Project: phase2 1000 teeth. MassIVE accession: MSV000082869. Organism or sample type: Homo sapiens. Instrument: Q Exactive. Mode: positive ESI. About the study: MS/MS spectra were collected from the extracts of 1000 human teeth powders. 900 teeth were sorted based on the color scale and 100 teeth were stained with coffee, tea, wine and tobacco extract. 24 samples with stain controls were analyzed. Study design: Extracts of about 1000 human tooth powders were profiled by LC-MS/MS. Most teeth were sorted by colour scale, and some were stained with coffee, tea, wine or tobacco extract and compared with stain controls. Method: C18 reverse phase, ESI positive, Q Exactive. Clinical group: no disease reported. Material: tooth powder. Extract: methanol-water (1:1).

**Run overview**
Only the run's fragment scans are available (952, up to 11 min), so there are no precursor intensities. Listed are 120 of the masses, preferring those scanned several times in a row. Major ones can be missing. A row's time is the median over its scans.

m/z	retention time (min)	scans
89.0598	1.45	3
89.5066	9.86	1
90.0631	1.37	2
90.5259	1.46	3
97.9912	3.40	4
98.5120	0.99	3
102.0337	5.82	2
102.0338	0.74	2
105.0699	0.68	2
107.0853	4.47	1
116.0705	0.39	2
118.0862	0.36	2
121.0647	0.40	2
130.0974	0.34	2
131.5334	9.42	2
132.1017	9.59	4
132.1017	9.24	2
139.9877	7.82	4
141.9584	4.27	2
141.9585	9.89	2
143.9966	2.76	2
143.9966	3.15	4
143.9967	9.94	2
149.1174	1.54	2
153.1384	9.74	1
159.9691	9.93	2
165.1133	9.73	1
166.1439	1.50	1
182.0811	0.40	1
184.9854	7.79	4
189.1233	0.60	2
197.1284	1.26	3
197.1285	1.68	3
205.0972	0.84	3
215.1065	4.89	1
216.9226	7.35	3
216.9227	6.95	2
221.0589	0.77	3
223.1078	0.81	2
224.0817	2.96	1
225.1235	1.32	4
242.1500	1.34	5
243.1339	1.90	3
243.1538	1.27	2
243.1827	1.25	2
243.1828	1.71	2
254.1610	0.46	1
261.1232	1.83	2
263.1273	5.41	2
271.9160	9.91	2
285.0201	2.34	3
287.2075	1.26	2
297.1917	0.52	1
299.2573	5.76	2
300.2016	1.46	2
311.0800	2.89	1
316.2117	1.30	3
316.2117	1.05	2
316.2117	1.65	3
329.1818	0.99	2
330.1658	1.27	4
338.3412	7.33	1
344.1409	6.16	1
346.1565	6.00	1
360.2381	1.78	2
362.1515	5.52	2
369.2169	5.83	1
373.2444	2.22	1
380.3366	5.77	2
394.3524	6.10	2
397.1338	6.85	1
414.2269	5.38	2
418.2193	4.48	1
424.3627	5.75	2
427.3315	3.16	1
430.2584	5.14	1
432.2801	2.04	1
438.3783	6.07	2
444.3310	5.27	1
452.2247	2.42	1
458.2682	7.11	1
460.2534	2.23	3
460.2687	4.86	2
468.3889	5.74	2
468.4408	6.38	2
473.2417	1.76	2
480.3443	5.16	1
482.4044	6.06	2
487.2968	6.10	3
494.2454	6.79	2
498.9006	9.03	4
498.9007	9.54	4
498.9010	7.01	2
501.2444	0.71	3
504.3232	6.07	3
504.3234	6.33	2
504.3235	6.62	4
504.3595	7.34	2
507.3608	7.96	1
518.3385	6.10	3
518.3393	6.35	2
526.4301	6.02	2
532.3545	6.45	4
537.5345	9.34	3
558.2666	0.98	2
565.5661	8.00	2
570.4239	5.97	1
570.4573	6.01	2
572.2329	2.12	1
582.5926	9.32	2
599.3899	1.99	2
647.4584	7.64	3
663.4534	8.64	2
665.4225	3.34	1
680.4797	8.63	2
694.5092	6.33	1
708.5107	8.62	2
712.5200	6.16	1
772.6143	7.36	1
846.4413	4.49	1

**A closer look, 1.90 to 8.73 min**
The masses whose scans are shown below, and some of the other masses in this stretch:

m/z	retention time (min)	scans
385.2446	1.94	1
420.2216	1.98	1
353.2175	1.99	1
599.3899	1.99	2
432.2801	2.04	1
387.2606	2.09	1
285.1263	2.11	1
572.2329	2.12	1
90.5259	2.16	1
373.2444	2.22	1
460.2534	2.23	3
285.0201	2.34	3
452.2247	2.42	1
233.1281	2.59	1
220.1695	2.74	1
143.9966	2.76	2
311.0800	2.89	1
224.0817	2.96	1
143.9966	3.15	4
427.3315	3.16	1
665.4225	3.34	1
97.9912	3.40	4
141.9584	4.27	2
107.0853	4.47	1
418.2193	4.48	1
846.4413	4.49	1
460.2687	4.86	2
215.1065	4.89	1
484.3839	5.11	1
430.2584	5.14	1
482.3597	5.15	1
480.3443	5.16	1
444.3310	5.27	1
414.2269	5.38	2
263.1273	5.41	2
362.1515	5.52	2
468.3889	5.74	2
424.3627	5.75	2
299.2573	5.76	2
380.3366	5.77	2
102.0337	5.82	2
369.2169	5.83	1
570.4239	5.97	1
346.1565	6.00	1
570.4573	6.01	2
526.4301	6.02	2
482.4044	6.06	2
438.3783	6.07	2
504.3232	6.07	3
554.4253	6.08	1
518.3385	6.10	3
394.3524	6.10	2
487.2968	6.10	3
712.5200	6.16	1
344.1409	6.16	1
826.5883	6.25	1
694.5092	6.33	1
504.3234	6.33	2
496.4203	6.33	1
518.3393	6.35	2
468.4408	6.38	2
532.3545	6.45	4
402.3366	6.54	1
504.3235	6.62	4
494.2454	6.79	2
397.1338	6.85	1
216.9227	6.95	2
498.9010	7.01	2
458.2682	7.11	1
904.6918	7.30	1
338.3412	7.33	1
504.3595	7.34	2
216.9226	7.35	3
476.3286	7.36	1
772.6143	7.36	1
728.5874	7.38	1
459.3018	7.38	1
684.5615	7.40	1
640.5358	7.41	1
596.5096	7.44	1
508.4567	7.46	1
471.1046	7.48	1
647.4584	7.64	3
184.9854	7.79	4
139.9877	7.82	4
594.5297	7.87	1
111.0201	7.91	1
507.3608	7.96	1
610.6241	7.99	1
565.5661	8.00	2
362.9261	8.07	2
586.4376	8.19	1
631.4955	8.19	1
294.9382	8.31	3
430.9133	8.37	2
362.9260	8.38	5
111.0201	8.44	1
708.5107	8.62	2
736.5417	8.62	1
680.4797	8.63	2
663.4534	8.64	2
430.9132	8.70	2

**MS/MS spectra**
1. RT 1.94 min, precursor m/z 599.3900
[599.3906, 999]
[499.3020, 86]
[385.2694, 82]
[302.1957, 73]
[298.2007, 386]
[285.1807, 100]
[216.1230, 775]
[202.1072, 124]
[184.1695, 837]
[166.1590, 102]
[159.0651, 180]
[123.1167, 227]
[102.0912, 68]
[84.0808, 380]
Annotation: Best ion formula, uncertain: C31H55N2O9+.
Peak assignments: 84.0808 = C5H10N+ | 102.0912 = C5H12NO+ | 123.1167 = C9H15+ | 159.0651 = C7H11O4+ | 166.1590 = C11H20N+ | 184.1695 = C11H22NO+ | 202.1072 = C9H16NO4+ | 216.1230 = C10H18NO4+ | 285.1807 = C14H25N2O4+ | 298.2007 = C16H28NO4+ | 302.1957 = C15H28NO5+ | 385.2694 = C20H37N2O5+ | 499.3020 = C25H43N2O8+ | 599.3906 = precursor

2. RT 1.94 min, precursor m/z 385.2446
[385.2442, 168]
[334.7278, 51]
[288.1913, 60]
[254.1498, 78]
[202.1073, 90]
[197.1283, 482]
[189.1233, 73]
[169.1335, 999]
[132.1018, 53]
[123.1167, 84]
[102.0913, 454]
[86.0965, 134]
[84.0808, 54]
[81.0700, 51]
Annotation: Likely formula C18H32N4O5 ([M+H]+, ion C18H33N4O5+). A better scan would help confirm this.
Peak assignments: 81.0700 = C6H9+ | 84.0808 = C5H10N+ | 86.0965 = C5H12N+ | 102.0913 = C5H12NO+ | 123.1167 = C9H15+ | 132.1018 = C6H14NO2+ | 169.1335 = C9H17N2O+ | 189.1233 = C8H17N2O3+ | 197.1283 = C10H17N2O2+ | 202.1073 = C9H16NO4+ | 254.1498 = C12H20N3O3+ | 288.1913 = C13H26N3O4+ (loss of C5H7NO) | 385.2442 = precursor

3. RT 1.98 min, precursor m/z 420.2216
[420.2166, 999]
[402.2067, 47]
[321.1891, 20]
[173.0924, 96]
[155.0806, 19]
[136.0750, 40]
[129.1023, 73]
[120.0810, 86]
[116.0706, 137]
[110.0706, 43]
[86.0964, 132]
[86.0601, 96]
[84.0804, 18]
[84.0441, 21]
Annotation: Fragments with one fitting formula: 173.0924 C7H13N2O3+, 129.1023 C6H13N2O+, 120.0810 C8H10N+, 116.0706 C5H10NO2+, 110.0706 C5H8N3+, 86.0964 C5H12N+, 86.0601 C4H8NO+, 84.0804 C5H10N+, 84.0441 C4H6NO+. Commonly read as 120.0810 (phenylalanine immonium), 110.0706 (histidine immonium), 86.0964 (leucine or isoleucine immonium), though other structures fit.

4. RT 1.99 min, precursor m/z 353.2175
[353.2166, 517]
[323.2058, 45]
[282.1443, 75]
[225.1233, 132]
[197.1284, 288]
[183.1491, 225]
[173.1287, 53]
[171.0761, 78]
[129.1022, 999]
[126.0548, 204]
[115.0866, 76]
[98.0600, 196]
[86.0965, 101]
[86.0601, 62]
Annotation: Likely formula C17H28N4O4 ([M+H]+, ion C17H29N4O4+).
Peak assignments: 86.0601 = C4H8NO+ | 86.0965 = C5H12N+ | 98.0600 = C5H8NO+ | 115.0866 = C5H11N2O+ | 126.0548 = C6H8NO2+ | 129.1022 = C6H13N2O+ | 171.0761 = C7H11N2O3+ | 173.1287 = C8H17N2O2+ | 183.1491 = C10H19N2O+ | 197.1284 = C10H17N2O2+ | 225.1233 = C11H17N2O3+ | 282.1443 = C13H20N3O4+ (loss of C4H9N) | 353.2166 = precursor

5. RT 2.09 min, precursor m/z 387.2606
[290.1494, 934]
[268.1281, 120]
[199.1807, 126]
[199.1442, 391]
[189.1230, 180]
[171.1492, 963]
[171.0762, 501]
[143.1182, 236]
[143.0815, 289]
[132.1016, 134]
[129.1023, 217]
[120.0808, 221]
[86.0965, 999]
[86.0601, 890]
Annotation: Likely formula C18H34N4O5 ([M+H]+, ion C18H35N4O5+). Class: Polypeptides.
Peak assignments: 86.0601 = C4H8NO+ | 86.0965 = C5H12N+ | 120.0808 = C8H10N+ | 129.1023 = C6H13N2O+ | 132.1016 = C6H14NO2+ | 143.0815 = C6H11N2O2+ | 143.1182 = C7H15N2O+ | 171.0762 = C7H11N2O3+ | 171.1492 = C9H19N2O+ | 189.1230 = C8H17N2O3+ | 199.1442 = C10H19N2O2+ | 199.1807 = C11H23N2O+

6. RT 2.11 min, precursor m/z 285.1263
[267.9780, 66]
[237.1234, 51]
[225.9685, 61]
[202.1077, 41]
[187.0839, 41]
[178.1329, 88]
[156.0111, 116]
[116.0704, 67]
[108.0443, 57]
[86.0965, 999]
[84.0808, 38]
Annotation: [M+H]+ of C13H20N2O3S; best candidate, uncertain: Articaine, CCCNC(C)C(=O)Nc1c(C)csc1C(=O)OC.
Peak assignments: 86.0965 = C5H12N+ | 108.0443 = C6H6NO+ | 116.0704 = C5H10NO2+ | 156.0111 = C6H6NO2S+ | 237.1234 = C12H17N2O3+ (loss of CH4S)
Chance of each structure for C13H20N2O3S [M+H]+: Articaine, CCCNC(C)C(=O)Nc1c(C)csc1C(=O)OC (0.53) | other (0.47)

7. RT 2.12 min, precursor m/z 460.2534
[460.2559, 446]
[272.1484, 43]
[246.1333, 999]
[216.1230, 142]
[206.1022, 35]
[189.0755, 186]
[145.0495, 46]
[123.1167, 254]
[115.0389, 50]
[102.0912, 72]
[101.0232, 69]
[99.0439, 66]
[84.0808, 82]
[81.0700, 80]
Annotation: Likely formula C22H37NO9 ([M+H]+, ion C22H38NO9+).
Peak assignments: 81.0700 = C6H9+ | 84.0808 = C5H10N+ | 99.0439 = C5H7O2+ | 101.0232 = C4H5O3+ | 102.0912 = C5H12NO+ | 115.0389 = C5H7O3+ | 123.1167 = C9H15+ | 145.0495 = C6H9O4+ | 189.0755 = C8H13O5+ | 216.1230 = C10H18NO4+ | 246.1333 = C11H20NO5+ | 272.1484 = C13H22NO5+ | 460.2559 = precursor
Chance of each structure for C22H37NO9 [M+H]+: COC(=O)CCC(=O)OC1CC(C)(C)N(CCOC(=O)CCC(=O)OCCO)C(C)(C)C1 (in silico) (0.20) | other (0.80)

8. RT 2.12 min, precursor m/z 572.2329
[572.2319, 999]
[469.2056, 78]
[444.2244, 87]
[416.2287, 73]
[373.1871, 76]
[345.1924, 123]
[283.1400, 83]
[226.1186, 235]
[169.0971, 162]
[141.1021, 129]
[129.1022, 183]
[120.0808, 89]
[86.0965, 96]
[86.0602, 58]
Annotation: Likely formula C25H35N5O9 ([M+Na]+, ion C25H35N5NaO9+). A better scan would help confirm this.
Peak assignments: 86.0602 = C4H8NO+ | 86.0965 = C5H12N+ | 120.0808 = C8H10N+ | 129.1022 = C6H13N2O+ | 141.1021 = C7H13N2O+ | 169.0971 = C8H13N2O2+ | 226.1186 = C10H16N3O3+ | 469.2056 = C22H30N4NaO6+ | 572.2319 = precursor

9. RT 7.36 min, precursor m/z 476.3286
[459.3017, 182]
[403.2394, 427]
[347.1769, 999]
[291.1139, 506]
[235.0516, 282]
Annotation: [M+NH4]+ of C28H43O3P; best candidate, uncertain: bis(2,4-ditert-butylphenyl) hydrogen phosphite, CC(C)(C)c1ccc(OP(O)Oc2ccc(C(C)(C)C)cc2C(C)(C)C)c(C(C)(C)C)c1.
Peak assignments: 235.0516 = C12H12O3P+ | 291.1139 = C16H20O3P+ | 347.1769 = C20H28O3P+ | 403.2394 = C24H36O3P+ (loss of C4H11N) | 459.3017 = C28H44O3P+ (loss of NH3)
Chance of each structure for C28H43O3P [M+NH4]+: bis(2,4-ditert-butylphenyl) hydrogen phosphite, CC(C)(C)c1ccc(OP(O)Oc2ccc(C(C)(C)C)cc2C(C)(C)C)c(C(C)(C)C)c1 (0.57) | other (0.43)

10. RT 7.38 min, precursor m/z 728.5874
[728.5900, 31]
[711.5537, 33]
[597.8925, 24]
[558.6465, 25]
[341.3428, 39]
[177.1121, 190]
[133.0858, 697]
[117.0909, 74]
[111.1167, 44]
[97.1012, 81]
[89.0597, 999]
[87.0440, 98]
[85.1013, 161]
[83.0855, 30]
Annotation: Tentatively CCCCCCCCCCCCCCCCCCOCCOCCOCCOCCOCCOCCOCCOCCOCCOCCO or a related isomer (C38H78O11, [M+NH4]+). Class: Organooxygen compounds.
Peak assignments: 85.1013 = C6H13+ | 87.0440 = C4H7O2+ | 97.1012 = C7H13+ | 111.1167 = C8H15+ | 117.0909 = C6H13O2+ | 728.5900 = precursor

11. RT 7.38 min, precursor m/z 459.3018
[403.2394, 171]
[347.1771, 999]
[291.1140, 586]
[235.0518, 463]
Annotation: Elutes with scan 9, and the two masses fit one molecule, C28H43O3P, as [M+NH4]+ there and [M+H]+ here. The ion is then C28H44O3P+.
Peak assignments: 235.0518 = C12H12O3P+ | 291.1140 = C16H20O3P+ | 347.1771 = C20H28O3P+ | 403.2394 = C24H36O3P+ (loss of C4H8)
Chance of each structure for C28H43O3P [M+H]+: bis(2,4-ditert-butylphenyl) hydrogen phosphite, CC(C)(C)c1ccc(OP(O)Oc2ccc(C(C)(C)C)cc2C(C)(C)C)c(C(C)(C)C)c1 (0.49) | bis(3,5-ditert-butylphenyl) hydrogen phosphite, CC(C)(C)c1cc(OP(O)Oc2cc(C(C)(C)C)cc(C(C)(C)C)c2)cc(C(C)(C)C)c1 (0.03) | bis(3,4-ditert-butylphenyl) hydrogen phosphite, CC(C)(C)c1ccc(OP(O)Oc2ccc(C(C)(C)C)c(C(C)(C)C)c2)cc1C(C)(C)C (0.03) | other (0.45)

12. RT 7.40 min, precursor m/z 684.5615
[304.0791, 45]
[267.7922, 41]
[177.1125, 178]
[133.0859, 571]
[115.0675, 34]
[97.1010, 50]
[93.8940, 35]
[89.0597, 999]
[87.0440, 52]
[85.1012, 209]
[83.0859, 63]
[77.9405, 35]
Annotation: Likely CCCCCCCCCCCCCCCCCCOCCOCCOCCOCCOCCOCCOCCOCCOCCO or a close isomer (C36H74O10, [M+NH4]+). Class: Organooxygen compounds.
Peak assignments: 83.0859 = C6H11+ | 85.1012 = C6H13+ | 87.0440 = C4H7O2+ | 97.1010 = C7H13+

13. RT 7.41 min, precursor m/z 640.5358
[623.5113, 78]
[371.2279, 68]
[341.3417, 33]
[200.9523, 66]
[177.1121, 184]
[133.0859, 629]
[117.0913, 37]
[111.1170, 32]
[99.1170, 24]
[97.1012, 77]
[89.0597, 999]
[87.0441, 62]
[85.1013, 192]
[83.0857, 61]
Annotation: Tentatively CCCCCCCCCCCCCCCCCCOCCOCCOCCOCCOCCOCCOCCOCCO or a related isomer (C34H70O9, [M+NH4]+). Class: Organooxygen compounds.
Peak assignments: 83.0857 = C6H11+ | 85.1013 = C6H13+ | 87.0441 = C4H7O2+ | 97.1012 = C7H13+ | 371.2279 = C16H35O9+ | 623.5113 = C34H71O9+ (loss of NH3)

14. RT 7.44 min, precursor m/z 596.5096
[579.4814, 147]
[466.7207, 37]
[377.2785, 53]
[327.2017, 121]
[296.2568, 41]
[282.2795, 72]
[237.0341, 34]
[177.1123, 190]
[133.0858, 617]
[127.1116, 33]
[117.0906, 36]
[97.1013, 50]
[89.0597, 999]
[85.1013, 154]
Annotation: Tentatively CCCCCCCCCCCCCCCCCCOCCOCCOCCOCCOCCOCCOCCO or a related isomer (C32H66O8, [M+NH4]+). Class: Organooxygen compounds.
Peak assignments: 85.1013 = C6H13+ | 97.1013 = C7H13+ | 282.2795 = C18H36NO+ | 327.2017 = C14H31O8+ | 579.4814 = C32H67O8+ (loss of NH3)

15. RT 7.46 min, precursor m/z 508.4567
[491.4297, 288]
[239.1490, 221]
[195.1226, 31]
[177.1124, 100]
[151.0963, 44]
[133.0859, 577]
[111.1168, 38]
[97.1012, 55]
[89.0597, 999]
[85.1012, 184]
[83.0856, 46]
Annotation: Tentatively 2-[2-[2-[2-(2-octadecoxyethoxy)ethoxy]ethoxy]ethoxy]ethanol, CCCCCCCCCCCCCCCCCCOCCOCCOCCOCCOCCO or a related isomer (C28H58O6, [M+NH4]+). Class: Organooxygen compounds.
Peak assignments: 83.0856 = C6H11+ | 85.1012 = C6H13+ | 97.1012 = C7H13+ | 151.0963 = C6H15O4+ | 239.1490 = C10H23O6+ | 491.4297 = C28H59O6+ (loss of NH3)

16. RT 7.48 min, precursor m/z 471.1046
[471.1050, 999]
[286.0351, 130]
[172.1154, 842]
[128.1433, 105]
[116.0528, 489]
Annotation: Probably not a sample metabolite as such: aluminium adduct ion, AlC17H25O12Na+.

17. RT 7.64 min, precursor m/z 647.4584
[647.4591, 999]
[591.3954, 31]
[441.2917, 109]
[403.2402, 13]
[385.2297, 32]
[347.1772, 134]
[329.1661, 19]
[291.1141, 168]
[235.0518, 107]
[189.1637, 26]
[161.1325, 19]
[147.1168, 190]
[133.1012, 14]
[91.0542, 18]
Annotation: [M+H]+ of C42H63O3P; best candidate, uncertain: Irgafos 168, CC(C)(C)c1ccc(OP(Oc2ccc(C(C)(C)C)cc2C(C)(C)C)Oc2ccc(C(C)(C)C)cc2C(C)(C)C)c(C(C)(C)C)c1. Class: Benzene and substituted derivatives.
Peak assignments: 91.0542 = C7H7+ | 133.1012 = C10H13+ | 147.1168 = C11H15+ | 161.1325 = C12H17+ | 189.1637 = C14H21+ | 235.0518 = C12H12O3P+ | 291.1141 = C16H20O3P+ | 347.1772 = C20H28O3P+ | 403.2402 = C24H36O3P+ | 591.3954 = C38H56O3P+ (loss of C4H8) | 647.4591 = precursor
Chance of each structure for C42H63O3P [M+H]+: Irgafos 168, CC(C)(C)c1ccc(OP(Oc2ccc(C(C)(C)C)cc2C(C)(C)C)Oc2ccc(C(C)(C)C)cc2C(C)(C)C)c(C(C)(C)C)c1 (0.62) | tris(3,5-ditert-butylphenyl) phosphite, CC(C)(C)c1cc(OP(Oc2cc(C(C)(C)C)cc(C(C)(C)C)c2)Oc2cc(C(C)(C)C)cc(C(C)(C)C)c2)cc(C(C)(C)C)c1 (0.04) | other (0.34)

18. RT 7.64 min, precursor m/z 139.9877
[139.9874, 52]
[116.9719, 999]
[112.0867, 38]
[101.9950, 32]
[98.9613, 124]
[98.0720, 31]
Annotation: Reads as inorganic or metal-containing ion. A better scan would help confirm this.

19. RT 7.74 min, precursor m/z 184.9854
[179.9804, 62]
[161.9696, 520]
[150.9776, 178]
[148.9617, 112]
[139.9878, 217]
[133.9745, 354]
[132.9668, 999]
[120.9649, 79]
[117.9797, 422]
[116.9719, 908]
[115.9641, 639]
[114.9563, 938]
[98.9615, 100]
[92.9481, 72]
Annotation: Reads as inorganic or metal-containing ion.

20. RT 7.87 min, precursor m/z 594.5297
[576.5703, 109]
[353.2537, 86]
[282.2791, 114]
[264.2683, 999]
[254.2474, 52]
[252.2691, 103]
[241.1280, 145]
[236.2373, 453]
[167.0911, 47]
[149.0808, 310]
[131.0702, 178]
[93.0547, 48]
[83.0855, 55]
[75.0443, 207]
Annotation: Fragments with one fitting formula: 131.0702 C6H11O3+, 83.0855 C6H11+, 75.0443 C3H7O2+.

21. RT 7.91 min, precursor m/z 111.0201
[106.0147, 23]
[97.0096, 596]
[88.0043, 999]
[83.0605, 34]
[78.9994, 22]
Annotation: Best ion formula, uncertain: C2H8O3P+. A better scan would help confirm this. Much of the strong signal is not assigned to this ion.

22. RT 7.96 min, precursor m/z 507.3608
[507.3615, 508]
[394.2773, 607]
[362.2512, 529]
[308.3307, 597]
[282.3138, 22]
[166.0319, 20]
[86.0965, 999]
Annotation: Formula candidates: C29H51N2O3S+, score 0.54. Top candidate: [M+H]+ of C29H50N2O3S. If C29H51N2O3S+: fragments: 394.2773 C23H40NO2S+, 362.2512 C22H36NOS+, 308.3307 C21H42N+, 86.0965 C5H12N+.

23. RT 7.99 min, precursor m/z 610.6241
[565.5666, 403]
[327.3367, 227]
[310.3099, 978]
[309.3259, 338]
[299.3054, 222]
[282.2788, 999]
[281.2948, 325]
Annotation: Formula candidates: C38H80N3O2+, score 0.84. Top candidate: [M+H]+ of C38H79N3O2. If C38H80N3O2+: assigned product ions: 565.5666 C36H73N2O2+, 327.3367 C20H43N2O+, 310.3099 C20H40NO+, 309.3259 C20H41N2+, 299.3054 C18H39N2O+, 282.2788 C18H36NO+, 281.2948 C18H37N2+. Losses from the precursor: C2H7N to 565.5666.

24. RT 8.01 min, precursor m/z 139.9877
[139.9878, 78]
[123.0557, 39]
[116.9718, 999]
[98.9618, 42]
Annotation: Reads as inorganic or metal-containing ion. A better scan would help confirm this.

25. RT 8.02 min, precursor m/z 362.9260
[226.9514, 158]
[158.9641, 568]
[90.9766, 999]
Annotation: Reads as salt cluster ion.

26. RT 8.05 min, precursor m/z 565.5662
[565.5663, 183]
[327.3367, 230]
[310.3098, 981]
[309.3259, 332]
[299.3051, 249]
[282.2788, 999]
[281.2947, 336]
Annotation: Likely N-[2-(hexadecanoylamino)ethyl]octadecanamide, CCCCCCCCCCCCCCCCCC(=O)NCCNC(=O)CCCCCCCCCCCCCCC or a close isomer (C36H72N2O2, [M+H]+).
Peak assignments: 281.2947 = C18H37N2+ | 282.2788 = C18H36NO+ | 299.3051 = C18H39N2O+ | 309.3259 = C20H41N2+ | 310.3098 = C20H40NO+ | 327.3367 = C20H43N2O+ | 565.5663 = precursor

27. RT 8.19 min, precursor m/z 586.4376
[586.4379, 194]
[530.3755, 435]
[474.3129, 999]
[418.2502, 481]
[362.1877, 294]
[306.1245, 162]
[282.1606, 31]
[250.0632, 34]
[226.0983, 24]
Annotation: Likely formula C36H60NO3P ([M+H]+, ion C36H61NO3P+).
Peak assignments: 306.1245 = C16H21NO3P+ | 362.1877 = C20H29NO3P+ | 418.2502 = C24H37NO3P+ | 474.3129 = C28H45NO3P+ | 530.3755 = C32H53NO3P+ (loss of C4H8) | 586.4379 = precursor
Chance of each structure for C36H60NO3P [M+H]+: CCCCN(CCCC)P(=O)(Oc1ccc(C(C)(C)C)cc1C(C)(C)C)Oc1ccc(C(C)(C)C)cc1C(C)(C)C (in silico) (0.11) | CC(C)(C)c1cc(C(C)(C)C)c(OP(N)(=O)Oc2c(C(C)(C)C)cc(C(C)(C)C)cc2C(C)(C)C)c(C(C)(C)C)c1 (in silico) (0.03) | other (0.86)

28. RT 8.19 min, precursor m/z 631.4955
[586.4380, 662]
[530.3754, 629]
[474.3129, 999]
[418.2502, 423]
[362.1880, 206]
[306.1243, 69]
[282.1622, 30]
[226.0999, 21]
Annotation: Formula candidates: C38H68N2O3P+, score 0.09. Losses from the precursor: C2H7N to 586.4380.

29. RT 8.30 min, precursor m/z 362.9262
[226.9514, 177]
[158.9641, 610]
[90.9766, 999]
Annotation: Reads as salt cluster ion.

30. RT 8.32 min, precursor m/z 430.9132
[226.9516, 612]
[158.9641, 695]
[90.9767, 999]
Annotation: Reads as salt cluster ion.

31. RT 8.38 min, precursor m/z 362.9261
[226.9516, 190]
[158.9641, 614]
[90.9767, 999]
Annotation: Reads as salt cluster ion.

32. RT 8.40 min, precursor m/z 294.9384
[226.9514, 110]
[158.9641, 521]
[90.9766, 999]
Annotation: Reads as salt cluster ion.

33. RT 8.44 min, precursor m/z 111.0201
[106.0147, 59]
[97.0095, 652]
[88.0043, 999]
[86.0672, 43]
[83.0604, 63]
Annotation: Best ion formula, uncertain: C2H8O3P+. A better scan would help confirm this.

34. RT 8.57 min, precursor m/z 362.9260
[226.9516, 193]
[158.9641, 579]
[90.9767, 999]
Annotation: Reads as salt cluster ion.

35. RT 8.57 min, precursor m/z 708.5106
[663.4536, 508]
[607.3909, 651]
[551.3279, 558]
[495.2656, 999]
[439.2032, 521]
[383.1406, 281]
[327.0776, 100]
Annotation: Best ion formula, uncertain: C45H71ClNO3+. A better scan would help confirm this.
Peak assignments: 327.0776 = C19H16ClO3+ | 383.1406 = C23H24ClO3+ | 439.2032 = C27H32ClO3+ | 495.2656 = C31H40ClO3+ | 551.3279 = C35H48ClO3+ | 607.3909 = C39H56ClO3+ | 663.4536 = C43H64ClO3+ (loss of C2H7N)

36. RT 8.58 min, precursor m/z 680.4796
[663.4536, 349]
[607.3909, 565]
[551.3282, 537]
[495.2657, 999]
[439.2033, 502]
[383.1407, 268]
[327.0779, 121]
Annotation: Likely Tris(2,4-di-tert-butylphenyl)phosphate, CC(C)(C)c1ccc(OP(=O)(Oc2ccc(C(C)(C)C)cc2C(C)(C)C)Oc2ccc(C(C)(C)C)cc2C(C)(C)C)c(C(C)(C)C)c1 (C42H63O4P, [M+NH4]+). Class: Organic phosphoric acids and derivatives.
Peak assignments: 327.0779 = C18H16O4P+ | 383.1407 = C22H24O4P+ | 439.2033 = C26H32O4P+ | 495.2657 = C30H40O4P+ | 551.3282 = C34H48O4P+ | 607.3909 = C38H56O4P+ (loss of C4H11N) | 663.4536 = C42H64O4P+ (loss of NH3)
Chance of each structure for C42H63O4P [M+NH4]+: Tris(2,4-di-tert-butylphenyl)phosphate, CC(C)(C)c1ccc(OP(=O)(Oc2ccc(C(C)(C)C)cc2C(C)(C)C)Oc2ccc(C(C)(C)C)cc2C(C)(C)C)c(C(C)(C)C)c1 (0.84) | other (0.16)

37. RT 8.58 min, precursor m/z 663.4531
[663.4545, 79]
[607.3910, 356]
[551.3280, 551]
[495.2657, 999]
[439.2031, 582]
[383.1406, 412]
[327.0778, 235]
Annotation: Appears at about the same time as scan 36, and together they fit one molecule, C42H63O4P, as [M+NH4]+ there and [M+H]+ here. [M+H]+ of Tris(2,4-di-tert-butylphenyl)phosphate (C42H63O4P); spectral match. CC(C)(C)c1ccc(OP(=O)(Oc2ccc(C(C)(C)C)cc2C(C)(C)C)Oc2ccc(C(C)(C)C)cc2C(C)(C)C)c(C(C)(C)C)c1 Isomers are not excluded.
Peak assignments: 383.1406 = C22H24O4P+ | 439.2031 = C26H32O4P+ | 495.2657 = C30H40O4P+ | 551.3280 = C34H48O4P+ | 607.3910 = C38H56O4P+ (loss of C4H8) | 663.4545 = precursor

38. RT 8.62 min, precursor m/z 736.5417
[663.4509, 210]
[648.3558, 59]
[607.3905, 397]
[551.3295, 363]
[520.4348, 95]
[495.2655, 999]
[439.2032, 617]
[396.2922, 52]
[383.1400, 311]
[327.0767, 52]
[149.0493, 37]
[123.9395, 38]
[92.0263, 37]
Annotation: Formula candidates: C46H75NO4P+, score 0.11.

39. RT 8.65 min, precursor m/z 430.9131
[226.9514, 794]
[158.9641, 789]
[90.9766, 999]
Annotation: Reads as salt cluster ion.

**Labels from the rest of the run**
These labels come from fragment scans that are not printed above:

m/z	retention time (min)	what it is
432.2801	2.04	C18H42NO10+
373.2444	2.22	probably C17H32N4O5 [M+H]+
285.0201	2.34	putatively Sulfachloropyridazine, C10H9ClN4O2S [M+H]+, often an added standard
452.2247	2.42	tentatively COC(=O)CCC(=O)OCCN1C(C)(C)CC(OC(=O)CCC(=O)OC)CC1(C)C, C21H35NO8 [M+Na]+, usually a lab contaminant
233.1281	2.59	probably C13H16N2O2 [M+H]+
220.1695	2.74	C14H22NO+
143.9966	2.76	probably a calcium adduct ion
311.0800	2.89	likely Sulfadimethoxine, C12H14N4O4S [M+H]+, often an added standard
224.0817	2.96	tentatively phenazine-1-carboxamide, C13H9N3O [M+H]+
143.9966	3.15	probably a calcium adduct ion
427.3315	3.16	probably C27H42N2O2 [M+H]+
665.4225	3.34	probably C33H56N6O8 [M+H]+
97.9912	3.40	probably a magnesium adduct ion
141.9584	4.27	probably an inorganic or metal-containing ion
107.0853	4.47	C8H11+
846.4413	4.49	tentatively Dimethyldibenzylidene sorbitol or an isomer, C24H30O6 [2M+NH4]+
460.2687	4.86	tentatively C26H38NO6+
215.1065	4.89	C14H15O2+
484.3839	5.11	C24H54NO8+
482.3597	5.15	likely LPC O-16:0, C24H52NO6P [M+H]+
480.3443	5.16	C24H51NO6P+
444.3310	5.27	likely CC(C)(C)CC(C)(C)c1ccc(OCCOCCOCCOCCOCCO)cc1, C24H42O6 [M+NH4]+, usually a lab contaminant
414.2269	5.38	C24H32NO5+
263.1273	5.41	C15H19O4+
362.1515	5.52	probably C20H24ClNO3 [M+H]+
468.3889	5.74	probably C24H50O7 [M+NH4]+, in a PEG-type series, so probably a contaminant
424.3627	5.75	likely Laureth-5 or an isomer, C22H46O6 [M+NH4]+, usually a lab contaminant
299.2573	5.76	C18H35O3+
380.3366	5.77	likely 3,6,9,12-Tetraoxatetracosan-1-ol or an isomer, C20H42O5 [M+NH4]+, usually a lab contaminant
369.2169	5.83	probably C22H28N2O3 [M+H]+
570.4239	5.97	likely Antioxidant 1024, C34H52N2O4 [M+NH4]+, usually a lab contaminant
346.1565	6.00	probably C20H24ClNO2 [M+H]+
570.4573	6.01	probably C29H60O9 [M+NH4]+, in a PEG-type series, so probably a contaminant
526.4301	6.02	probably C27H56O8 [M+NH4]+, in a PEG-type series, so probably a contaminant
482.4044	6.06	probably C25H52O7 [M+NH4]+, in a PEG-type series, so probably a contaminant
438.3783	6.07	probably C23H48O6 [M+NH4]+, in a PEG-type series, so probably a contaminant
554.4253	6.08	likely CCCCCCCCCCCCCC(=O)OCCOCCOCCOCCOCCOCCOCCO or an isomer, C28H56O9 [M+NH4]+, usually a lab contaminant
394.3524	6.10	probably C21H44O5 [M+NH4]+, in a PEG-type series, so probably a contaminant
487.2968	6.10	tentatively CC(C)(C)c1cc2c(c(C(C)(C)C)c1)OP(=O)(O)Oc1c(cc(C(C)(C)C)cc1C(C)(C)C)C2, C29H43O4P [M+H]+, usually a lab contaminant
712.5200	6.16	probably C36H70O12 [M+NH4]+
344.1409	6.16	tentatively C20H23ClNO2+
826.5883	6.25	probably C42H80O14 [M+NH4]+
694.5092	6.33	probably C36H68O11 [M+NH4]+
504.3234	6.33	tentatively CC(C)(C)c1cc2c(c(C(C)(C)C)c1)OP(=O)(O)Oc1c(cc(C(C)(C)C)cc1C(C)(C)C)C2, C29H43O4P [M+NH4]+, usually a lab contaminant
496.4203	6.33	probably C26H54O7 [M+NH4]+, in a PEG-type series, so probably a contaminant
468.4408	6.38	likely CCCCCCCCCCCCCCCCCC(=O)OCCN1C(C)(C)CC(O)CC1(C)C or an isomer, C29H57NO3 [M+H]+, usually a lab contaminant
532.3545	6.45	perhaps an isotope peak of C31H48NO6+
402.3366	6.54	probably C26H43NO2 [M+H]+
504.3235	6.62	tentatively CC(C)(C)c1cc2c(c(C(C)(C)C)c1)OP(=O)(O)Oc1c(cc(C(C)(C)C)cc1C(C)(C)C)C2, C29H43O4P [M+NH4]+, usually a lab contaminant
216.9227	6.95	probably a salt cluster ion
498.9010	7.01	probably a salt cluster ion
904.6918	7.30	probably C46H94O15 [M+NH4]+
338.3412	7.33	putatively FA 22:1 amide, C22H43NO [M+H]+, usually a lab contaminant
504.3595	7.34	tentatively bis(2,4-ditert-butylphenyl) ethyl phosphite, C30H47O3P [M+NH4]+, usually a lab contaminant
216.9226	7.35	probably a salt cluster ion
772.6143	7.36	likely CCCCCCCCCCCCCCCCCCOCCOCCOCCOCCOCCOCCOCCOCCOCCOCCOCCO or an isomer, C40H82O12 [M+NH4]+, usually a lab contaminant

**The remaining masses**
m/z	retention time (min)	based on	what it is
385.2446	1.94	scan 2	probably C18H32N4O5 [M+H]+
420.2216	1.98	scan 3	no label
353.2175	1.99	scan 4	probably C17H28N4O4 [M+H]+
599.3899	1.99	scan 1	tentatively C31H55N2O9+
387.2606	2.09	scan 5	probably C18H34N4O5 [M+H]+
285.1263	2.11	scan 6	tentatively Articaine, C13H20N2O3S [M+H]+
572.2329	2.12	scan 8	probably C25H35N5O9 [M+Na]+
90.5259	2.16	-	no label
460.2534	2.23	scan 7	probably C22H37NO9 [M+H]+
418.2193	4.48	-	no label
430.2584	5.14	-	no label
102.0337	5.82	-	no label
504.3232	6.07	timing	probably [M+NH4]+ of the molecule that gives 487.2968 (C29H43O4P), usually a lab contaminant
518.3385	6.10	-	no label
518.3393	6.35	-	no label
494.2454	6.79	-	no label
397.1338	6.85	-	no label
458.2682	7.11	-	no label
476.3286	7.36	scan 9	tentatively bis(2,4-ditert-butylphenyl) hydrogen phosphite, C28H43O3P [M+NH4]+, usually a lab contaminant
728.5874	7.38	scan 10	tentatively CCCCCCCCCCCCCCCCCCOCCOCCOCCOCCOCCOCCOCCOCCOCCOCCO or an isomer, C38H78O11 [M+NH4]+, usually a lab contaminant
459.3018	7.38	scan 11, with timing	probably [M+H]+ of the molecule that gives 476.3286 (C28H43O3P), usually a lab contaminant
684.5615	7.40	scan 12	likely CCCCCCCCCCCCCCCCCCOCCOCCOCCOCCOCCOCCOCCOCCOCCO or an isomer, C36H74O10 [M+NH4]+, usually a lab contaminant
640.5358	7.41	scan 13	tentatively CCCCCCCCCCCCCCCCCCOCCOCCOCCOCCOCCOCCOCCOCCO or an isomer, C34H70O9 [M+NH4]+, usually a lab contaminant
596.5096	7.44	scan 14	tentatively CCCCCCCCCCCCCCCCCCOCCOCCOCCOCCOCCOCCOCCO or an isomer, C32H66O8 [M+NH4]+, usually a lab contaminant
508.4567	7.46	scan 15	tentatively 2-[2-[2-[2-(2-octadecoxyethoxy)ethoxy]ethoxy]ethoxy]ethanol or an isomer, C28H58O6 [M+NH4]+, usually a lab contaminant
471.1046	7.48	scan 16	probably an aluminium adduct ion
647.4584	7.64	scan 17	tentatively Irgafos 168, C42H63O3P [M+H]+, usually a lab contaminant
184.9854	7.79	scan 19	probably an inorganic or metal-containing ion
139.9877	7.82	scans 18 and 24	probably an inorganic or metal-containing ion
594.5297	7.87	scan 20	no label
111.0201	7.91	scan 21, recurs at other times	tentatively C2H8O3P+ (the spectrum may be mixed) (perhaps background, or a peak's tail)
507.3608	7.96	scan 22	no label
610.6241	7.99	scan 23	no label
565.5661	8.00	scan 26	likely N-[2-(hexadecanoylamino)ethyl]octadecanamide or an isomer, C36H72N2O2 [M+H]+, usually a lab contaminant
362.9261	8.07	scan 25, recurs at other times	probably a salt cluster ion (perhaps background, or a peak's tail)
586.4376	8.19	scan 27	probably C36H60NO3P [M+H]+
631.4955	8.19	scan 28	no label
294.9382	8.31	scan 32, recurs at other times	probably a salt cluster ion (perhaps background, or a peak's tail)
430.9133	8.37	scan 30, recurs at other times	probably a salt cluster ion (perhaps background, or a peak's tail)
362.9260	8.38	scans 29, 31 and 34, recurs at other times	probably a salt cluster ion (perhaps background, or a peak's tail)
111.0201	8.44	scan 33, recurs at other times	tentatively C2H8O3P+ (perhaps background, or a peak's tail)
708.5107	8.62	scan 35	tentatively C45H71ClNO3+
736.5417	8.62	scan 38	no label
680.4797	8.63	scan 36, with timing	probably [M+NH4]+ of the molecule that gives 663.4534 (putatively Tris(2,4-di-tert-butylphenyl)phosphate), usually a lab contaminant
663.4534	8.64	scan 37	putatively Tris(2,4-di-tert-butylphenyl)phosphate, C42H63O4P [M+H]+, usually a lab contaminant
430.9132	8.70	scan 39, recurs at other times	probably a salt cluster ion (perhaps background, or a peak's tail)

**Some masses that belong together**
- At 6.10 min, 2 masses probably come from one molecule, tentatively CC(C)(C)c1cc2c(c(C(C)(C)C)c1)OP(=O)(O)Oc1c(cc(C(C)(C)C)cc1C(C)(C)C)C2 (C29H43O4P), usually a lab contaminant: 487.2968 [M+H]+ and 504.3232 [M+NH4]+.
- At 7.36 min, 2 masses probably come from one molecule, tentatively bis(2,4-ditert-butylphenyl) hydrogen phosphite (C28H43O3P), usually a lab contaminant: 476.3286 [M+NH4]+ and 459.3018 [M+H]+.
- At 8.64 min, 2 masses probably come from one molecule, putatively Tris(2,4-di-tert-butylphenyl)phosphate (C42H63O4P), usually a lab contaminant: 663.4534 [M+H]+ and 680.4797 [M+NH4]+.